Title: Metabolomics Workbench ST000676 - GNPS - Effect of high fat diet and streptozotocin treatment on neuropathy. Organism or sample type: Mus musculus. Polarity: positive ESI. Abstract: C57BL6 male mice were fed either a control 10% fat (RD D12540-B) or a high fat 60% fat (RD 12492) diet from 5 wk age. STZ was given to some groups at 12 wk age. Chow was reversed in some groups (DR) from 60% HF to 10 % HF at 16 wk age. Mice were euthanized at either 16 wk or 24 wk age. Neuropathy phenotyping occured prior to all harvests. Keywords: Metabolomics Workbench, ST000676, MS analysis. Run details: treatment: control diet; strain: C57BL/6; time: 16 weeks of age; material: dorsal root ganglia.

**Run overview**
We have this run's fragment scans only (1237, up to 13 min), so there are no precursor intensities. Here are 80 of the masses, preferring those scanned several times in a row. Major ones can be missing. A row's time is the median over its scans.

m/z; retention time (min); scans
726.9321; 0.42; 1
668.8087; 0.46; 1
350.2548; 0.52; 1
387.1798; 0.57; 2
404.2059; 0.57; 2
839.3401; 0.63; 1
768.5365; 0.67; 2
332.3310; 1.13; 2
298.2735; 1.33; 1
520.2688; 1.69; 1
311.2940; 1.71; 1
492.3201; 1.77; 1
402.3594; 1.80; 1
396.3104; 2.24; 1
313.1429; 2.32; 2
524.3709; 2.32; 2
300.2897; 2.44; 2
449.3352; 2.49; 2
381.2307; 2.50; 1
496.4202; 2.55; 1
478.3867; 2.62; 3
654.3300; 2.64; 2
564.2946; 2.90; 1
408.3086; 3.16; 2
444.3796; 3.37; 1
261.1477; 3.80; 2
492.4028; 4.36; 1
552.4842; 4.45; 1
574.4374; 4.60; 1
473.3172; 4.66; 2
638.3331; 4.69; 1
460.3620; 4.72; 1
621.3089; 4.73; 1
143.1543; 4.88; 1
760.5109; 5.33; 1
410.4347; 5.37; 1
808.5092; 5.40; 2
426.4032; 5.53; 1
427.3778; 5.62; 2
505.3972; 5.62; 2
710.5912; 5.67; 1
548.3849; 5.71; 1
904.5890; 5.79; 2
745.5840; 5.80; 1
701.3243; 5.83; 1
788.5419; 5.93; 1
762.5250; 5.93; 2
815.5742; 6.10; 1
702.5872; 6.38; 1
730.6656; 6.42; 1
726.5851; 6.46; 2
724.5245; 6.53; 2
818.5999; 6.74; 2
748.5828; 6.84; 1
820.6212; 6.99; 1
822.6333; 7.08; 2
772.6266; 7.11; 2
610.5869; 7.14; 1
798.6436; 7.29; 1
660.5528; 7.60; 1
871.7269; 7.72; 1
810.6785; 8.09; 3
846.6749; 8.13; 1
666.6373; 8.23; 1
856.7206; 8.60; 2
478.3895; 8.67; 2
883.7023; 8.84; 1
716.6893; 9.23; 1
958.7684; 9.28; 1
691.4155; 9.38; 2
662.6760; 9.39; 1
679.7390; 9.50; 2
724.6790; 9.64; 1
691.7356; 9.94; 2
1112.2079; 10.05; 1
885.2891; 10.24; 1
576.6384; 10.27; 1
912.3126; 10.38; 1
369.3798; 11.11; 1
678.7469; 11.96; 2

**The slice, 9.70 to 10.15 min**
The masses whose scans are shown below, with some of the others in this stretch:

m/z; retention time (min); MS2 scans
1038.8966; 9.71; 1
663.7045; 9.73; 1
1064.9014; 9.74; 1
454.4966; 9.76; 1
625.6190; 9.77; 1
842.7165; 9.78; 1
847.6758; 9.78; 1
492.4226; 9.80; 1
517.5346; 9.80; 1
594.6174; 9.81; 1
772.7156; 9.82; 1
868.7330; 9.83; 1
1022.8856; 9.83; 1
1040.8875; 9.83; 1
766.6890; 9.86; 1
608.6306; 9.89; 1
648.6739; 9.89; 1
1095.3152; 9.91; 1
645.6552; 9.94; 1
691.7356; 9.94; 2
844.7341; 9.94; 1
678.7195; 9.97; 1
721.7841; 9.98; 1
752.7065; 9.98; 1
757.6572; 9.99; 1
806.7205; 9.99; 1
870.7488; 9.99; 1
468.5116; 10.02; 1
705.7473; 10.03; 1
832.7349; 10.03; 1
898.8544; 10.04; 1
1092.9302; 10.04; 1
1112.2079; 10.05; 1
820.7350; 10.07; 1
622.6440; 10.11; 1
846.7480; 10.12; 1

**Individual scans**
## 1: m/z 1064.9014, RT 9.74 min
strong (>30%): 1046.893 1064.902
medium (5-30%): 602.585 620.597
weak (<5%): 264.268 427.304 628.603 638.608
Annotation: Likely formula C64H121NO10 ([M+H]+, ion C64H122NO10+).
Possible structures for C64H121NO10 [M+H]+ (probability):
CCCCCCC=CCCCCCCCCCC(=O)OC1C(OCC(NC(=O)C(O)CCCCCCCCCCCCCCCCCCCC)C(O)C=CCCCCCCCCCCCCC)OC(CO)C(O)C1O (29%)
other (71%)
Assigned peaks:
602.585 C40H76NO2+
620.597 C40H78NO3+
638.608 C40H80NO4+
1046.893 C64H120NO9+
1064.902 precursor

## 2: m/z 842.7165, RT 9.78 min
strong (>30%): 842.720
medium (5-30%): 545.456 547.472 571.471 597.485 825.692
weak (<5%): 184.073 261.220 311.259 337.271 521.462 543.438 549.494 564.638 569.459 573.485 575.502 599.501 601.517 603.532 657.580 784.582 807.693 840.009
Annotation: [M+NH4]+ of TG 50:5, C53H92O6 (rule-based lipid annotation).
Assigned peaks:
261.220 C18H29O+
311.259 C19H35O3+
543.438 C35H59O4+
545.456 C35H61O4+
547.472 C35H63O4+
569.459 C37H61O4+
571.471 C37H63O4+
573.485 C37H65O4+
575.502 C37H67O4+
597.485 C39H65O4+
599.501 C39H67O4+
601.517 C39H69O4+
603.532 C39H71O4+
657.580 C43H77O4+
825.692 C53H93O6+
842.720 precursor

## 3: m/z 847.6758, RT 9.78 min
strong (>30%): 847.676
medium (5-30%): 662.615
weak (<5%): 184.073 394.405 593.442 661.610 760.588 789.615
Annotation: Appears at about the same time as scan 2, and the two masses fit one molecule, C53H92O6, as [M+NH4]+ there and [M+Na]+ here. So this ion is probably C53H92NaO6+.

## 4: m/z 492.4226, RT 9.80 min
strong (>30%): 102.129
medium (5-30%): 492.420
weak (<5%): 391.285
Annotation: Fragments with one fitting formula: 102.129 C6H16N+. Formula candidates: C27H58NO6+, score 0.19. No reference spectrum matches.

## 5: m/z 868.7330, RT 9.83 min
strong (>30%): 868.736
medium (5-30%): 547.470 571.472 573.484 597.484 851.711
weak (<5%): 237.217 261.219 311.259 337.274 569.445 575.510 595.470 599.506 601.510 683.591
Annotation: [M+NH4]+ of TG 52:6, C55H94O6 (rule-based lipid annotation). Sum composition; the individual chains are not resolved.
Assigned peaks:
311.259 C19H35O3+
547.470 C35H63O4+
571.472 C37H63O4+
595.470 C39H63O4+
599.506 C39H67O4+
851.711 C55H95O6+
868.736 precursor

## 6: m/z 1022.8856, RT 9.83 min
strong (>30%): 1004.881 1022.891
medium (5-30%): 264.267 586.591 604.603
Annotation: Likely formula C62H119NO9 ([M+H]+, ion C62H120NO9+).
Possible structures for C62H119NO9 [M+H]+ (probability):
CCCCCCCCCCCCCC=CC(O)C(COC1OC(CO)C(O)C(O)C1OC(=O)CCCCCCCCCCCCCCC)NC(=O)CCCCCCCCCCCCCCCCCCCCC (in silico) (20%)
CCCCCCCCCCCCCC=CC(O)C(COC1OC(COC(=O)CCCCCCCCCCCCCCC)C(O)C(O)C1O)NC(=O)CCCCCCCCCCCCCCCCCCCCC (in silico) (4%)
other (76%)
Assigned peaks:
264.267 C18H34N+
586.591 C40H76NO+
604.603 C40H78NO2+
1004.881 C62H118NO8+
1022.891 precursor

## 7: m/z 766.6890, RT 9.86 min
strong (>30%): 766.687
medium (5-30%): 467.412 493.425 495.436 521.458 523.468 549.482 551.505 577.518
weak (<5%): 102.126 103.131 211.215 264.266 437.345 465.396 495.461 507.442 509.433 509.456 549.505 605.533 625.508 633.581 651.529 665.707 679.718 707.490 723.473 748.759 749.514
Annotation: [M+NH4]+ of TG 44:1, C47H88O6 (rule-based lipid annotation).
Assigned peaks:
465.396 C29H53O4+
467.412 C29H55O4+
493.425 C31H57O4+
507.442 C32H59O4+
509.456 C32H61O4+
521.458 C33H61O4+
551.505 C35H67O4+
577.518 C37H69O4+
633.581 C41H77O4+
766.687 precursor

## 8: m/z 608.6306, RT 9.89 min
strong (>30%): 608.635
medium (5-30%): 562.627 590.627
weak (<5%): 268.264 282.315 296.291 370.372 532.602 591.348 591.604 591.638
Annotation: Ion formula C40H82NO2+; adduct and structure open.
Assigned peaks:
268.264 C17H34NO+
282.315 C19H40N+
562.627 C39H80N+
590.627 C40H80NO+
591.604 C40H79O2+
608.635 precursor

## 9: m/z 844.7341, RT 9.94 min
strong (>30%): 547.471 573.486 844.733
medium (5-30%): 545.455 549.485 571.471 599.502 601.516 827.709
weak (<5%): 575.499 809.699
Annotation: triacylglycerol; TG 50:4; C53H94O6; [M+NH4]+.
Assigned peaks:
545.455 C35H61O4+
547.471 C35H63O4+
549.485 C35H65O4+
571.471 C37H63O4+
573.486 C37H65O4+
599.502 C39H67O4+
601.516 C39H69O4+
827.709 C53H95O6+
844.733 precursor

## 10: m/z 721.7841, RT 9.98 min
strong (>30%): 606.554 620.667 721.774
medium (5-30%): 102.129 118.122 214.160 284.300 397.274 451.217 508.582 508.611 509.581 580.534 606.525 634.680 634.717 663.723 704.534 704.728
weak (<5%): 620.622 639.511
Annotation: Fragments with one fitting formula: 118.122 C6H16NO+, 102.129 C6H16N+. No formula scored well. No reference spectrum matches.

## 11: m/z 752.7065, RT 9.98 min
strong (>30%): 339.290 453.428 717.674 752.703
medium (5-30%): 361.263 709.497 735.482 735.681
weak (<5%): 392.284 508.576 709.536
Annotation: DG 18:1_26:0, C47H90O5, [M+NH4]+; diacylglycerol by its class-specific fragments.
Assigned peaks:
339.290 C21H39O3+
453.428 C29H57O3+
717.674 C47H89O4+

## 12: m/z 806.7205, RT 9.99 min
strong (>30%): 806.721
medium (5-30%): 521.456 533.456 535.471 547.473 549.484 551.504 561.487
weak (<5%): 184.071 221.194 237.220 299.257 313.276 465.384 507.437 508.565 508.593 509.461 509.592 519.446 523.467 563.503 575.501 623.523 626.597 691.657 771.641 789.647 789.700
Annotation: [M+NH4]+ of TG 47:2, C50H92O6 (rule-based lipid annotation).
Assigned peaks:
521.456 C33H61O4+
533.456 C34H61O4+
535.471 C34H63O4+
547.473 C35H63O4+
551.504 C35H67O4+
561.487 C36H65O4+
563.503 C36H67O4+
575.501 C37H67O4+
623.523 C38H71O6+
691.657 C45H87O4+
806.721 precursor

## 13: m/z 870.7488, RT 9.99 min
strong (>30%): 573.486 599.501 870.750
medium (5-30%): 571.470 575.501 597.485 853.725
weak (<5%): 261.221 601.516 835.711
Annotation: [M+NH4]+ of TG 52:5, C55H96O6 (rule-based lipid annotation).
Assigned peaks:
261.221 C18H29O+
571.470 C37H63O4+
573.486 C37H65O4+
575.501 C37H67O4+
597.485 C39H65O4+
599.501 C39H67O4+
601.516 C39H69O4+
853.725 C55H97O6+
870.750 precursor

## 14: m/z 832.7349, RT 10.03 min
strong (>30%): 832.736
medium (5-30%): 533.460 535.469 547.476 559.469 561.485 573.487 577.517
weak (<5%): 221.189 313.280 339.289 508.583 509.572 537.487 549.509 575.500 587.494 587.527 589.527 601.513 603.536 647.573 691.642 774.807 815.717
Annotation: [M+NH4]+ of TG 49:3, C52H94O6 (rule-based lipid annotation).
Assigned peaks:
221.189 C15H25O+
339.289 C21H39O3+
533.460 C34H61O4+
535.469 C34H63O4+
547.476 C35H63O4+
561.485 C36H65O4+
573.487 C37H65O4+
575.500 C37H67O4+
577.517 C37H69O4+
587.494 C37H65NO4+•
587.527 C35H71O6+
815.717 C52H95O6+
832.736 precursor

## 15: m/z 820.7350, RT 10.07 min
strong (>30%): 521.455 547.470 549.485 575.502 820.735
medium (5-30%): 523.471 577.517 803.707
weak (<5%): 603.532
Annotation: Level 3: TG 48:2 | C51H94O6 | [M+NH4]+.
Assigned peaks:
521.455 C33H61O4+
523.471 C33H63O4+
547.470 C35H63O4+
549.485 C35H65O4+
575.502 C37H67O4+
577.517 C37H69O4+
803.707 C51H95O6+
820.735 precursor

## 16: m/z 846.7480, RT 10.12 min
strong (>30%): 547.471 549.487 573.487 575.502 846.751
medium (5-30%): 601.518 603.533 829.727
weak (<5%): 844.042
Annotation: Lipid: TG 50:3 (C53H96O6, [M+NH4]+).
Assigned peaks:
547.471 C35H63O4+
549.487 C35H65O4+
573.487 C37H65O4+
575.502 C37H67O4+
601.518 C39H69O4+
603.533 C39H71O4+
829.727 C53H97O6+
846.751 precursor

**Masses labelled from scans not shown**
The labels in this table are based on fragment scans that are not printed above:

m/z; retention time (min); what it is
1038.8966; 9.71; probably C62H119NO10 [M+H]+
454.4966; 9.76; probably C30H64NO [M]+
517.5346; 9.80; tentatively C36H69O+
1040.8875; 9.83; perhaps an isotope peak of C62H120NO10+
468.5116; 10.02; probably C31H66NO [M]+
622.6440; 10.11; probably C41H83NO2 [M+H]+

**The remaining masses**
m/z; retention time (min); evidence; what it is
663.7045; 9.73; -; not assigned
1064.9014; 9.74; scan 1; probably C64H121NO10 [M+H]+
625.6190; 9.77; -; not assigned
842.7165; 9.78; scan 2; TG 50:5, C53H92O6 [M+NH4]+
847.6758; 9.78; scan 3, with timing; probably [M+Na]+ of the molecule that gives 842.7165 (TG 50:5)
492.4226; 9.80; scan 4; not assigned
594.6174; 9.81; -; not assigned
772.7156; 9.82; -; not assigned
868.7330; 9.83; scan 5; TG 52:6, C55H94O6 [M+NH4]+
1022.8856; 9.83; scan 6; probably C62H119NO9 [M+H]+
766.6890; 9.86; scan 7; TG 44:1, C47H88O6 [M+NH4]+
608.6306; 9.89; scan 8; C40H82NO2+
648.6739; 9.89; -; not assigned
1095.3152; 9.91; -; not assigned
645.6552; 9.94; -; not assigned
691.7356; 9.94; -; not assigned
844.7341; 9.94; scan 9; TG 50:4, C53H94O6 [M+NH4]+
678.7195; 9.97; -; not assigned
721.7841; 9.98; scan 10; not assigned
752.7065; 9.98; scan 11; DG 18:1_26:0, C47H90O5 [M+NH4]+
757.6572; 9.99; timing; probably [M+Na]+ of the molecule that gives 752.7065 (DG 18:1_26:0)
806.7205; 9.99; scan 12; TG 47:2, C50H92O6 [M+NH4]+
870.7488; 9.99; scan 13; TG 52:5, C55H96O6 [M+NH4]+
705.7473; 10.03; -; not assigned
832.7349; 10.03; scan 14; TG 49:3, C52H94O6 [M+NH4]+
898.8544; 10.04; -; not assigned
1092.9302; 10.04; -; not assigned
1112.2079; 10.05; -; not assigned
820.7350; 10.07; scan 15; TG 48:2, C51H94O6 [M+NH4]+
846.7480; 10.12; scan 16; TG 50:3, C53H96O6 [M+NH4]+

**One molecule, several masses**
- At 9.78 min, 2 masses probably come from one molecule, TG 50:5 (C53H92O6): 842.7165 [M+NH4]+ and 847.6758 [M+Na]+.
- At 9.98 min, 2 masses probably come from one molecule, DG 18:1_26:0 (C47H90O5): 752.7065 [M+NH4]+ and 757.6572 [M+Na]+.